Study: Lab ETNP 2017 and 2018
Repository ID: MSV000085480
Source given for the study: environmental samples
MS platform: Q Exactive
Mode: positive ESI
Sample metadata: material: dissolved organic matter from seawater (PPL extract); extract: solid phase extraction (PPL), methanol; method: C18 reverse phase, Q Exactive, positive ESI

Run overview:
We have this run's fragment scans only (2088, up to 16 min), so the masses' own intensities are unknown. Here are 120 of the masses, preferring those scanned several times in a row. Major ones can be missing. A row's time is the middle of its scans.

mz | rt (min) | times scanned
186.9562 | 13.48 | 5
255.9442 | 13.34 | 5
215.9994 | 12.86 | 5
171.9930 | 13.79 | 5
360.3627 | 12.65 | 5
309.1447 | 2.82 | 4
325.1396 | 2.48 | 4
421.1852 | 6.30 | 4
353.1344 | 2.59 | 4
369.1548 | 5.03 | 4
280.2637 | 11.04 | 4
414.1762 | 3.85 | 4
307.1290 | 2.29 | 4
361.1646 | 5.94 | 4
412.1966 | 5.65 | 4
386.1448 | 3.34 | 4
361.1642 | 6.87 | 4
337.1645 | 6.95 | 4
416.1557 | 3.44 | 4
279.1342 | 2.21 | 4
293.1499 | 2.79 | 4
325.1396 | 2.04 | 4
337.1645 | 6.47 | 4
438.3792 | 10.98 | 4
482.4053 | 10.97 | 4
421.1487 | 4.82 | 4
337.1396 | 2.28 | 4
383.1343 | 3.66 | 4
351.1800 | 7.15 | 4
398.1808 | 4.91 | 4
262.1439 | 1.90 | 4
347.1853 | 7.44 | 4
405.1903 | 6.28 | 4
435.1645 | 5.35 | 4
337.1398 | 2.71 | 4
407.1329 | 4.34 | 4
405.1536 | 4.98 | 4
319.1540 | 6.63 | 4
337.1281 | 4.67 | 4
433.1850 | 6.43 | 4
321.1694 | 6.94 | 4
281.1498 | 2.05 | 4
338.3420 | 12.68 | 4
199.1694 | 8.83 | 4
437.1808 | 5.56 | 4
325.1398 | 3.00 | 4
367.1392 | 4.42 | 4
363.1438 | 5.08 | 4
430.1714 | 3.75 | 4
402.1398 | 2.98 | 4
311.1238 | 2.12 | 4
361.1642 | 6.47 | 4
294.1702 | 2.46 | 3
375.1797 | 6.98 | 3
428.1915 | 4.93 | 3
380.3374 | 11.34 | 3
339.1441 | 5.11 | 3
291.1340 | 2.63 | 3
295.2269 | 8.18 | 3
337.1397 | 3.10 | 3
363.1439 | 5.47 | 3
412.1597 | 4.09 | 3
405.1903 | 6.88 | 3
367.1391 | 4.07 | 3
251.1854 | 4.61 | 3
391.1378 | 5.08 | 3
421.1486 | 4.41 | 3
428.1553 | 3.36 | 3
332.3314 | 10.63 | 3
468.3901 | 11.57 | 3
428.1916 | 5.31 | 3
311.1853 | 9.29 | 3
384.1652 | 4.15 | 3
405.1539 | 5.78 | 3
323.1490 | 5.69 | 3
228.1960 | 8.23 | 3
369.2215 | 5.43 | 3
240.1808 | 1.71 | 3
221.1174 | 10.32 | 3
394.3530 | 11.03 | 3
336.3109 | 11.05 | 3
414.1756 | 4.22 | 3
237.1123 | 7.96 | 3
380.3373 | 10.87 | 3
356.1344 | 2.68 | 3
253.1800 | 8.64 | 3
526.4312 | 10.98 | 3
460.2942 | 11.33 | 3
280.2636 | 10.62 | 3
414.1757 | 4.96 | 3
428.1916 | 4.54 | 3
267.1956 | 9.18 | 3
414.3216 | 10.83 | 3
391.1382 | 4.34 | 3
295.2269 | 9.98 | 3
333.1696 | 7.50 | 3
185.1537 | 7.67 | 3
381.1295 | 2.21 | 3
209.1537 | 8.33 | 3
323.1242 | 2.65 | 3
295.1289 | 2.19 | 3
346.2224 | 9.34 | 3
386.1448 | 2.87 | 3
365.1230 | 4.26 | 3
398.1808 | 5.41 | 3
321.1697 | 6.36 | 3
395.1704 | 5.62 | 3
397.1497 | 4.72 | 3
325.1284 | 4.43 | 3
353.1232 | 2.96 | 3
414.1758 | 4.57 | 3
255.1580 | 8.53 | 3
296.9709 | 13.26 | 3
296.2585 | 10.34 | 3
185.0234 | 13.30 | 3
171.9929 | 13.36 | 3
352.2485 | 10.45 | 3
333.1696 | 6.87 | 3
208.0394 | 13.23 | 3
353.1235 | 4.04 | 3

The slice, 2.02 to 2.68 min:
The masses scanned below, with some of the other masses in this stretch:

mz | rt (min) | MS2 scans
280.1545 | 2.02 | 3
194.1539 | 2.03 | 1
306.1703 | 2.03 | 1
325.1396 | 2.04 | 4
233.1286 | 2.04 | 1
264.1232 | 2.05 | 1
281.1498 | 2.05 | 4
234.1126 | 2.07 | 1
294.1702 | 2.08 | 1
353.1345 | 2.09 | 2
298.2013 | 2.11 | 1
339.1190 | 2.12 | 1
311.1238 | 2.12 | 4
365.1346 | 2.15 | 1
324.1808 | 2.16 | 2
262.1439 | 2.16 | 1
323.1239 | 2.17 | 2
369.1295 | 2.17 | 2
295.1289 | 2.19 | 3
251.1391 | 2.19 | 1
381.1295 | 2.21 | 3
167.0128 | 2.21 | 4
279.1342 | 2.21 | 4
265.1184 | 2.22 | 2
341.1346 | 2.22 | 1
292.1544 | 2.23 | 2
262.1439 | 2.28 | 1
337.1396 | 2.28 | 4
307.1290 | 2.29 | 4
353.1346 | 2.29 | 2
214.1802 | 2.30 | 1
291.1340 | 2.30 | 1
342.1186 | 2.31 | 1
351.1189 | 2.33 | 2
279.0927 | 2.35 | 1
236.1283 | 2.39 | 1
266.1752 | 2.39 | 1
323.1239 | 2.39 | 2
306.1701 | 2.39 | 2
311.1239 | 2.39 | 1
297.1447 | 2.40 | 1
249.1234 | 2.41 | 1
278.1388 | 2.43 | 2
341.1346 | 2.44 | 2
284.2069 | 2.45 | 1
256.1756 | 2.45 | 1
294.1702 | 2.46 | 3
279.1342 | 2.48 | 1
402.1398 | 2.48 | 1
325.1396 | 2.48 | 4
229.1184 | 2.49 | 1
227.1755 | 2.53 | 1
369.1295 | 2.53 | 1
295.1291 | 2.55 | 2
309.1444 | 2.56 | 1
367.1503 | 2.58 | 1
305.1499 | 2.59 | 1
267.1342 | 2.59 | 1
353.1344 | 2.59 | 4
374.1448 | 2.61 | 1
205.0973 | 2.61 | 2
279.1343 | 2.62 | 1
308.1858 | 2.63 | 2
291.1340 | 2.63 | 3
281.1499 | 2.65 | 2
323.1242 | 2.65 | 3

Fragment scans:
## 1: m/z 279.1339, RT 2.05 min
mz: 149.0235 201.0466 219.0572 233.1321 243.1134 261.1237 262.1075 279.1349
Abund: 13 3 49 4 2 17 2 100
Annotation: The ion is C14H19N2O4+. A better scan would help confirm this.

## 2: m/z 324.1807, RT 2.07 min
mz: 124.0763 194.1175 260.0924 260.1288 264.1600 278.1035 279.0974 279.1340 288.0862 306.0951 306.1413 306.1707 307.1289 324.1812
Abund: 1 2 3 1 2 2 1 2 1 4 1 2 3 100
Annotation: Ion formula probably C17H26NO5+. A better scan would help confirm this.

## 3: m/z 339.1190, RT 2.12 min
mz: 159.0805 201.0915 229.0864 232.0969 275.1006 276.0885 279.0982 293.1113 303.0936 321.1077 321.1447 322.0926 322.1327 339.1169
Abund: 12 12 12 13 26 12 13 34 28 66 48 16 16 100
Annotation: Losses from the precursor: NH3 to 322.0926, H2O to 321.1077, C2H4O2 to 279.0982.

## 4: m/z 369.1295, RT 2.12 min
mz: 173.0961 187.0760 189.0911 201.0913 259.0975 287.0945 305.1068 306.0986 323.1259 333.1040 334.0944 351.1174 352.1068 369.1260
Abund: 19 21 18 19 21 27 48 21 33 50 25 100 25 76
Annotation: The ion is C16H21N2O8+. A better scan would help confirm this.

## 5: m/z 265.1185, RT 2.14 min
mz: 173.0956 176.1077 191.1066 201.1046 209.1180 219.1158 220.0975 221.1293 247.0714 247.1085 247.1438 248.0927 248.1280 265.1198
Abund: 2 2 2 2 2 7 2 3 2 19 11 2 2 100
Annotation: The ion is C13H17N2O4+.
Peak formulas, by exact mass:
  265.1198 = C13H17N2O4+ precursor
  248.0927 = C13H14NO4+
  247.1085 = C13H15N2O3+
  221.1293 = C12H17N2O2+
  220.0975 = C12H14NO3+
  209.1180 = C12H17O3+
  191.1066 = C12H15O2+
  176.1077 = C11H14NO+
  173.0956 = C12H13O+

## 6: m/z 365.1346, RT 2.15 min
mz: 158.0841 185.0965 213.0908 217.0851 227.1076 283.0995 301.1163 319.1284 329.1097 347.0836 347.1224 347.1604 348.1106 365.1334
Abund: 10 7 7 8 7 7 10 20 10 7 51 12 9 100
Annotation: Ion formula probably C17H21N2O7+.

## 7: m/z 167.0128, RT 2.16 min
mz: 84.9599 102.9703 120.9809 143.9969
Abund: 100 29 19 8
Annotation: Likely inorganic or metal-containing ion.

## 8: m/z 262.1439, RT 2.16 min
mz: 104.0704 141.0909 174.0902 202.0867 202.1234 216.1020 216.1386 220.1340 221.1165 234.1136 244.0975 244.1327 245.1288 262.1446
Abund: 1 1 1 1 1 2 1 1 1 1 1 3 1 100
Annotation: The ion is C15H20NO3+.
Peak formulas, by exact mass:
  262.1446 = C15H20NO3+ precursor
  244.1327 = C15H18NO2+
  234.1136 = C13H16NO3+
  221.1165 = C13H17O3+
  220.1340 = C13H18NO2+
  216.1386 = C14H18NO+
  216.1020 = C13H14NO2+
  202.1234 = C13H16NO+
  202.0867 = C12H12NO2+
  141.0909 = C8H13O2+
  104.0704 = C4H10NO2+

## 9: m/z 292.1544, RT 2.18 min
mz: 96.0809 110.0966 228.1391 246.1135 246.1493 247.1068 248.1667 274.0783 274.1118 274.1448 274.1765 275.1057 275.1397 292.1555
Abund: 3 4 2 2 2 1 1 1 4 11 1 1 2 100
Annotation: Ion C16H22NO4+, likely [M+H]+ of C16H21NO4; structure open.
Peak formulas, by exact mass:
  292.1555 = C16H22NO4+ precursor
  274.1448 = C16H20NO3+
  246.1493 = C15H20NO2+
  246.1135 = C14H16NO3+
  228.1391 = C15H18NO+
  110.0966 = C7H12N+
  96.0809 = C6H10N+

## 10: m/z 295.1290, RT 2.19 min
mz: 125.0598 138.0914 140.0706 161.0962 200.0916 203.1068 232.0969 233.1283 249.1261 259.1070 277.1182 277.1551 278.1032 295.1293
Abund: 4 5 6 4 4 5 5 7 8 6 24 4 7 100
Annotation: The ion is C14H19N2O5+.
Peak formulas, by exact mass:
  295.1293 = C14H19N2O5+ precursor
  278.1032 = C14H16NO5+
  277.1182 = C14H17N2O4+
  259.1070 = C14H15N2O3+
  233.1283 = C13H17N2O2+
  232.0969 = C13H14NO3+
  203.1068 = C13H15O2+
  200.0916 = C9H14NO4+
  161.0962 = C11H13O+
  140.0706 = C7H10NO2+
  138.0914 = C8H12NO+
  125.0598 = C7H9O2+

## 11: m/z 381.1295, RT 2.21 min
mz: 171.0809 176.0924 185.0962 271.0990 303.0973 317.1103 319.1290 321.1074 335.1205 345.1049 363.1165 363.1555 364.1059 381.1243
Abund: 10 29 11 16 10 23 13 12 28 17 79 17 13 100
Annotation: Losses from the precursor: C2H4O2 to 321.1074.

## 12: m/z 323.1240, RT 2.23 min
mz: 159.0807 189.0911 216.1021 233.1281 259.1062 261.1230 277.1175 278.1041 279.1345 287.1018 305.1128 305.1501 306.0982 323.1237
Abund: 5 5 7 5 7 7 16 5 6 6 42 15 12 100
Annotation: The ion is C15H19N2O6+.
Peak formulas, by exact mass:
  323.1237 = C15H19N2O6+ precursor
  306.0982 = C15H16NO6+
  305.1128 = C15H17N2O5+
  279.1345 = C14H19N2O4+
  261.1230 = C14H17N2O3+
  259.1062 = C11H17NO6+•
  233.1281 = C13H17N2O2+
  216.1021 = C13H14NO2+
  189.0911 = C12H13O2+
  159.0807 = C11H11O+

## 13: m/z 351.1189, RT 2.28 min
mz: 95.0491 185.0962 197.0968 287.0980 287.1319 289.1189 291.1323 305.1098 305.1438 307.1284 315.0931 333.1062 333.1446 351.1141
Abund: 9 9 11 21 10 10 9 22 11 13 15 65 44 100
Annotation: Ion formula probably C16H19N2O7+. Another ion of the same compound would help confirm this.

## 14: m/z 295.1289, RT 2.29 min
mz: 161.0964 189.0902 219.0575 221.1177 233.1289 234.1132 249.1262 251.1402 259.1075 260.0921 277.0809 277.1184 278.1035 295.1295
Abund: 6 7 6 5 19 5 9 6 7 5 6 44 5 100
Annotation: The ion is C14H19N2O5+.
Peak formulas, by exact mass:
  295.1295 = C14H19N2O5+ precursor
  278.1035 = C14H16NO5+
  277.1184 = C14H17N2O4+
  260.0921 = C14H14NO4+
  259.1075 = C14H15N2O3+
  251.1402 = C13H19N2O3+
  234.1132 = C13H16NO3+
  233.1289 = C13H17N2O2+
  221.1177 = C13H17O3+
  189.0902 = C12H13O2+
  161.0964 = C11H13O+

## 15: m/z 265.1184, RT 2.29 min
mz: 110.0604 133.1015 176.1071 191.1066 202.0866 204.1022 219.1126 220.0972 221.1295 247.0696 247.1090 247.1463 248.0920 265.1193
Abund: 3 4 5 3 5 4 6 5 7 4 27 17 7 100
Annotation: The ion is C13H17N2O4+. A better scan would help confirm this.
Peak formulas, by exact mass:
  265.1193 = C13H17N2O4+ precursor
  248.0920 = C13H14NO4+
  221.1295 = C12H17N2O2+
  220.0972 = C12H14NO3+
  219.1126 = C12H15N2O2+
  204.1022 = C12H14NO2+
  202.0866 = C12H12NO2+
  191.1066 = C12H15O2+
  176.1071 = C11H14NO+
  133.1015 = C10H13+
  110.0604 = C6H8NO+

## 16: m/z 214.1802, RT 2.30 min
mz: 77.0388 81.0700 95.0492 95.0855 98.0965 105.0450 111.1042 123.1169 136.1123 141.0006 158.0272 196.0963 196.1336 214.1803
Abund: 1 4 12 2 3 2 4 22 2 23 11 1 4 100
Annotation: Ion C12H24NO2+, likely [M+H]+ of C12H23NO2; structure open.
Peak formulas, by exact mass:
  214.1803 = C12H24NO2+ precursor
  136.1123 = C9H14N+
  123.1169 = C9H15+
  98.0965 = C6H12N+
  95.0855 = C7H11+
  95.0492 = C6H7O+
  81.0700 = C6H9+
  77.0388 = C6H5+

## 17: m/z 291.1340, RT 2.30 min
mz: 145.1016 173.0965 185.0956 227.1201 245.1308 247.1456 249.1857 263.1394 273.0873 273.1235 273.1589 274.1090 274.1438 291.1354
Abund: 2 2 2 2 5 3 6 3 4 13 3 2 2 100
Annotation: The ion is C15H19N2O4+.
Peak formulas, by exact mass:
  291.1354 = C15H19N2O4+ precursor
  273.1235 = C15H17N2O3+
  263.1394 = C14H19N2O3+
  185.0956 = C13H13O+
  173.0965 = C12H13O+
  145.1016 = C11H13+

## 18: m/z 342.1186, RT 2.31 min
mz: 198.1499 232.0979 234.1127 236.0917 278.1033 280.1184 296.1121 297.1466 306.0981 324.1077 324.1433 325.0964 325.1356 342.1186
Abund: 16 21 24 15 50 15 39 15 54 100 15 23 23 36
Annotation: Ion C15H20NO8+, likely [M+H]+ of C15H19NO8; structure open. A better scan would help confirm this.
Peak formulas, by exact mass:
  342.1186 = C15H20NO8+ precursor
  324.1077 = C15H18NO7+
  306.0981 = C15H16NO6+
  280.1184 = C14H18NO5+
  278.1033 = C14H16NO5+
  236.0917 = C12H14NO4+
  234.1127 = C13H16NO3+
  232.0979 = C13H14NO3+

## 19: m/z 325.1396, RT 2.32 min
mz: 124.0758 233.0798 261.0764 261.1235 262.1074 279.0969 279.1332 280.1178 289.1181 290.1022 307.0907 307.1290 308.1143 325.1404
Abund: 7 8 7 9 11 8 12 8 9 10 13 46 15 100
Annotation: The ion is C15H21N2O6+.
Peak formulas, by exact mass:
  325.1404 = C15H21N2O6+ precursor
  307.1290 = C15H19N2O5+
  290.1022 = C15H16NO5+
  289.1181 = C15H17N2O4+
  280.1178 = C14H18NO5+
  279.1332 = C14H19N2O4+
  279.0969 = C13H15N2O5+
  262.1074 = C14H16NO4+
  261.1235 = C14H17N2O3+
  261.0764 = C14H13O5+
  124.0758 = C7H10NO+

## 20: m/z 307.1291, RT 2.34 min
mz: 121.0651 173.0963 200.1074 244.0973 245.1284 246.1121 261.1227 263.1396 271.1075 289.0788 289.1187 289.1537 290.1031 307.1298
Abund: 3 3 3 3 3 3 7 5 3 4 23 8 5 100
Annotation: The ion is C15H19N2O5+.
Peak formulas, by exact mass:
  307.1298 = C15H19N2O5+ precursor
  290.1031 = C15H16NO5+
  289.1187 = C15H17N2O4+
  271.1075 = C15H15N2O3+
  263.1396 = C14H19N2O3+
  261.1227 = C14H17N2O3+
  246.1121 = C14H16NO3+
  245.1284 = C14H17N2O2+
  244.0973 = C14H14NO3+
  200.1074 = C13H14NO+
  173.0963 = C12H13O+
  121.0651 = C8H9O+

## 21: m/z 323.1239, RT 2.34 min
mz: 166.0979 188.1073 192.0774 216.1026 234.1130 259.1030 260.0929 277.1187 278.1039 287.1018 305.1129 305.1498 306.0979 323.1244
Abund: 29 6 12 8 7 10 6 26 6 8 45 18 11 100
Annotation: The ion is C15H19N2O6+.
Peak formulas, by exact mass:
  323.1244 = C15H19N2O6+ precursor
  306.0979 = C15H16NO6+
  305.1129 = C15H17N2O5+
  277.1187 = C14H17N2O4+
  260.0929 = C14H14NO4+
  234.1130 = C13H16NO3+
  216.1026 = C13H14NO2+
  192.0774 = C11H12O3+•
  188.1073 = C12H14NO+

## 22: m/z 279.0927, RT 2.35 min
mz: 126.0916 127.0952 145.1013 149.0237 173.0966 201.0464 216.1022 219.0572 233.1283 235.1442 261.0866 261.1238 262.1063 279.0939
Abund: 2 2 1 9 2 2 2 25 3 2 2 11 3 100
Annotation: Ion formula probably C18H16OP+.

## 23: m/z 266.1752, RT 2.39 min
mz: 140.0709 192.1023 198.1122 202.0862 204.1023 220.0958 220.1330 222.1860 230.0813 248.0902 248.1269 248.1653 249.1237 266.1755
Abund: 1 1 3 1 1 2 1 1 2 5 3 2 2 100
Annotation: Ion C15H24NO3+, likely [M+H]+ of C15H23NO3; structure open.

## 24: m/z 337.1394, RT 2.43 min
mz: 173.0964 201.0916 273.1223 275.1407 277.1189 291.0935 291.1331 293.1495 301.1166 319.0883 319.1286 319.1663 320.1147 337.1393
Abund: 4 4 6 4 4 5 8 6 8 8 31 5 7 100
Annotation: Ion formula probably C16H21N2O6+.
Peak formulas, by exact mass:
  337.1393 = C16H21N2O6+ precursor
  319.1286 = C16H19N2O5+
  293.1495 = C15H21N2O4+
  277.1189 = C14H17N2O4+
  201.0916 = C13H13O2+
  173.0964 = C12H13O+

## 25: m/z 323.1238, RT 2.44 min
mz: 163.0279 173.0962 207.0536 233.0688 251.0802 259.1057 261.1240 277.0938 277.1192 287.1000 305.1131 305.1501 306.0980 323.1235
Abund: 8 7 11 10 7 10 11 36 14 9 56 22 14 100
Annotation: The ion is C15H19N2O6+.
Peak formulas, by exact mass:
  323.1235 = C15H19N2O6+ precursor
  306.0980 = C15H16NO6+
  305.1131 = C15H17N2O5+
  277.1192 = C14H17N2O4+
  277.0938 = C14H15NO5+•
  261.1240 = C14H17N2O3+
  259.1057 = C11H17NO6+•
  233.0688 = C12H11NO4+•
  207.0536 = C10H9NO4+•
  173.0962 = C12H13O+

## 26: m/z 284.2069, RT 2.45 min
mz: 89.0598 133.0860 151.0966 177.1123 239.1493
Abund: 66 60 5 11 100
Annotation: [M+NH4]+ of C12H26O6; best candidate, uncertain: 3,6,9,12,15-Pentaoxaheptadecan-1-ol, CCOCCOCCOCCOCCOCCO. Class: Organooxygen compounds.
Peak formulas, by exact mass:
  239.1493 = C10H23O6+
  151.0966 = C6H15O4+
  133.0860 = C6H13O3+
  89.0598 = C4H9O2+
Candidates for C12H26O6 [M+NH4]+, with the chance of each:
  0.55 3,6,9,12,15-Pentaoxaheptadecan-1-ol, CCOCCOCCOCCOCCOCCO
  0.45 other

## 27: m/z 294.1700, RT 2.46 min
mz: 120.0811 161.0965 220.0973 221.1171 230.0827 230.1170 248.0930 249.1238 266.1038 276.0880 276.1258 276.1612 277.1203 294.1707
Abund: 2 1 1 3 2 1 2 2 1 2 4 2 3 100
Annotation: Ion formula probably C16H24NO4+.
Peak formulas, by exact mass:
  294.1707 = C16H24NO4+ precursor
  230.1170 = C14H16NO2+
  221.1171 = C13H17O3+
  220.0973 = C12H14NO3+
  161.0965 = C11H13O+
  120.0811 = C8H10N+

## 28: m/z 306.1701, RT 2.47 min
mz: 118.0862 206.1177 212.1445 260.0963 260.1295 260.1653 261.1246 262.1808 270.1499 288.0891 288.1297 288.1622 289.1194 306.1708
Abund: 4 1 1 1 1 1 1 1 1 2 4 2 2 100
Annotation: Ion C17H24NO4+, likely [M+H]+ of C17H23NO4; structure open.

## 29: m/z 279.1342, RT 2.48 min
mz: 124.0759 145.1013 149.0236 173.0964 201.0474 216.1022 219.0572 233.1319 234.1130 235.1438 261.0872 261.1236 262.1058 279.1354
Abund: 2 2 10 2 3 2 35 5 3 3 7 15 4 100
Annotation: The ion is C14H19N2O4+. A better scan would help confirm this.

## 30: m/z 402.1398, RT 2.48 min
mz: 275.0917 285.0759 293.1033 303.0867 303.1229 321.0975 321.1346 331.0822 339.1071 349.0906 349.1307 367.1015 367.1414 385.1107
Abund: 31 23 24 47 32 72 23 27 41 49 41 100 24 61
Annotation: Ion C17H24NO10+, likely [M+NH4]+ of C17H20O10; structure open.
Peak formulas, by exact mass:
  339.1071 = C16H19O8+
  331.0822 = C17H15O7+
  321.0975 = C16H17O7+
  303.0867 = C16H15O6+
  285.0759 = C16H13O5+
  275.0917 = C15H15O5+

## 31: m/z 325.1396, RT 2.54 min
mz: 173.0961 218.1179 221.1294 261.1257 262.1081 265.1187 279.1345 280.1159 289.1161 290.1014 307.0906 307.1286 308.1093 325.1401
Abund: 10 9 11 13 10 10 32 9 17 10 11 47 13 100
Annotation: The ion is C15H21N2O6+.
Peak formulas, by exact mass:
  325.1401 = C15H21N2O6+ precursor
  307.1286 = C15H19N2O5+
  279.1345 = C14H19N2O4+
  265.1187 = C13H17N2O4+
  262.1081 = C14H16NO4+
  221.1294 = C12H17N2O2+
  218.1179 = C13H16NO2+
  173.0961 = C12H13O+

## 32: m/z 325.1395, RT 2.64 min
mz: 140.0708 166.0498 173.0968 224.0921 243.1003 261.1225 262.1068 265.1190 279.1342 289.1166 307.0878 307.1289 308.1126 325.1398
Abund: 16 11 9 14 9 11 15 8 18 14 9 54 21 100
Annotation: The ion is C15H21N2O6+.
Peak formulas, by exact mass:
  325.1398 = C15H21N2O6+ precursor
  308.1126 = C15H18NO6+
  307.1289 = C15H19N2O5+
  279.1342 = C14H19N2O4+
  265.1190 = C13H17N2O4+
  262.1068 = C14H16NO4+
  224.0921 = C11H14NO4+
  173.0968 = C12H13O+
  166.0498 = C8H8NO3+
  140.0708 = C7H10NO2+

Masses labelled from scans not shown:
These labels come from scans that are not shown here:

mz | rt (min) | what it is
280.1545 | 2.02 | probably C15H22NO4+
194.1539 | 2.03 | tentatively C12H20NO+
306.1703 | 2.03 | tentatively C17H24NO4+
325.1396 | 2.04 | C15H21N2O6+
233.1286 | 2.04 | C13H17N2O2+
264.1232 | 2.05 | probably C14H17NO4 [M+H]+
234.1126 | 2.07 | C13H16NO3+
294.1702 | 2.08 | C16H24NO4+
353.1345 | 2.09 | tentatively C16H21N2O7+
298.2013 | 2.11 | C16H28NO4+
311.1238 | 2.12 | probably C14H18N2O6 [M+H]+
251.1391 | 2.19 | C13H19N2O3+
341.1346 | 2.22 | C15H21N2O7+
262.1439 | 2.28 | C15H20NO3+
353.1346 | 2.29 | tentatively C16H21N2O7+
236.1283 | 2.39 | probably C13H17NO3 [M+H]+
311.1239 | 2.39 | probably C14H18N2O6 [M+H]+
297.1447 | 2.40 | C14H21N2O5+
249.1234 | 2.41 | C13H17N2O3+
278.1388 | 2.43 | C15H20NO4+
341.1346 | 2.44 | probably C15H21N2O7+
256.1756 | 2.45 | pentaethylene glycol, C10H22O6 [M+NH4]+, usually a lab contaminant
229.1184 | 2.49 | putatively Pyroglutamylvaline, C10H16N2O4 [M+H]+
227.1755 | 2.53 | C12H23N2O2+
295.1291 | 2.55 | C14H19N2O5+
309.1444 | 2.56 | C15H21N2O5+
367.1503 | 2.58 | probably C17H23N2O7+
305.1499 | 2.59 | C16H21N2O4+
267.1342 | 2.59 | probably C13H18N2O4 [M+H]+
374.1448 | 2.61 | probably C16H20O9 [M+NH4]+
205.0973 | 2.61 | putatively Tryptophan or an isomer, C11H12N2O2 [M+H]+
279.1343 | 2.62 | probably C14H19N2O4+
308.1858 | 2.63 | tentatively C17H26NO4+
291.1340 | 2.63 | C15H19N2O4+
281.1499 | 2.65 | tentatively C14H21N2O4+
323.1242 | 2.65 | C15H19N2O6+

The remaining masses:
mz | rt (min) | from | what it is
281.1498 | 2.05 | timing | probably [M+NH4]+ of the molecule that gives 264.1232 (C14H17NO4)
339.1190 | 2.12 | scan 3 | unknown
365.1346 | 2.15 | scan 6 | tentatively C17H21N2O7+
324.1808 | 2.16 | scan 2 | tentatively C17H26NO5+
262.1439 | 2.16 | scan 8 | C15H20NO3+
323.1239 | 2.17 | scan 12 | C15H19N2O6+
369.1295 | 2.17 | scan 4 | probably C16H21N2O8+
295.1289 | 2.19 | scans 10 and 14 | C14H19N2O5+
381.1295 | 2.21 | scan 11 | unknown
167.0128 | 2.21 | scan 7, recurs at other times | probably an inorganic or metal-containing ion (perhaps background, or a peak's tail)
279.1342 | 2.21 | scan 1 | probably C14H19N2O4+
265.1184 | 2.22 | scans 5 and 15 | C13H17N2O4+
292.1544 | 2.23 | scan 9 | probably C16H21NO4 [M+H]+
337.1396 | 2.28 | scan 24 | tentatively C16H21N2O6+
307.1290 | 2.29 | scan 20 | C15H19N2O5+
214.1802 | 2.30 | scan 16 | probably C12H23NO2 [M+H]+
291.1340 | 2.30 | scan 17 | C15H19N2O4+
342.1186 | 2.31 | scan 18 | probably C15H19NO8 [M+H]+
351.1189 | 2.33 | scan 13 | tentatively C16H19N2O7+
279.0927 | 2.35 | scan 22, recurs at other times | tentatively C18H16OP+ (perhaps background, or a peak's tail)
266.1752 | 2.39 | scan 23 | probably C15H23NO3 [M+H]+
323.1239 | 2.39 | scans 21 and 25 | C15H19N2O6+
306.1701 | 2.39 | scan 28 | probably C17H23NO4 [M+H]+
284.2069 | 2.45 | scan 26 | tentatively 3,6,9,12,15-Pentaoxaheptadecan-1-ol, C12H26O6 [M+NH4]+, usually a lab contaminant
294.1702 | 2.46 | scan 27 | tentatively C16H24NO4+
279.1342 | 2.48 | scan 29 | probably C14H19N2O4+
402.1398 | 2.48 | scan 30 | probably C17H20O10 [M+NH4]+
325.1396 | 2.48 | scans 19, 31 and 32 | C15H21N2O6+
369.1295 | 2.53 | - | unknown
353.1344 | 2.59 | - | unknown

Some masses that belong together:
- At 2.05 min, 2 masses probably come from one molecule, C14H17NO4: 264.1232 [M+H]+ and 281.1498 [M+NH4]+.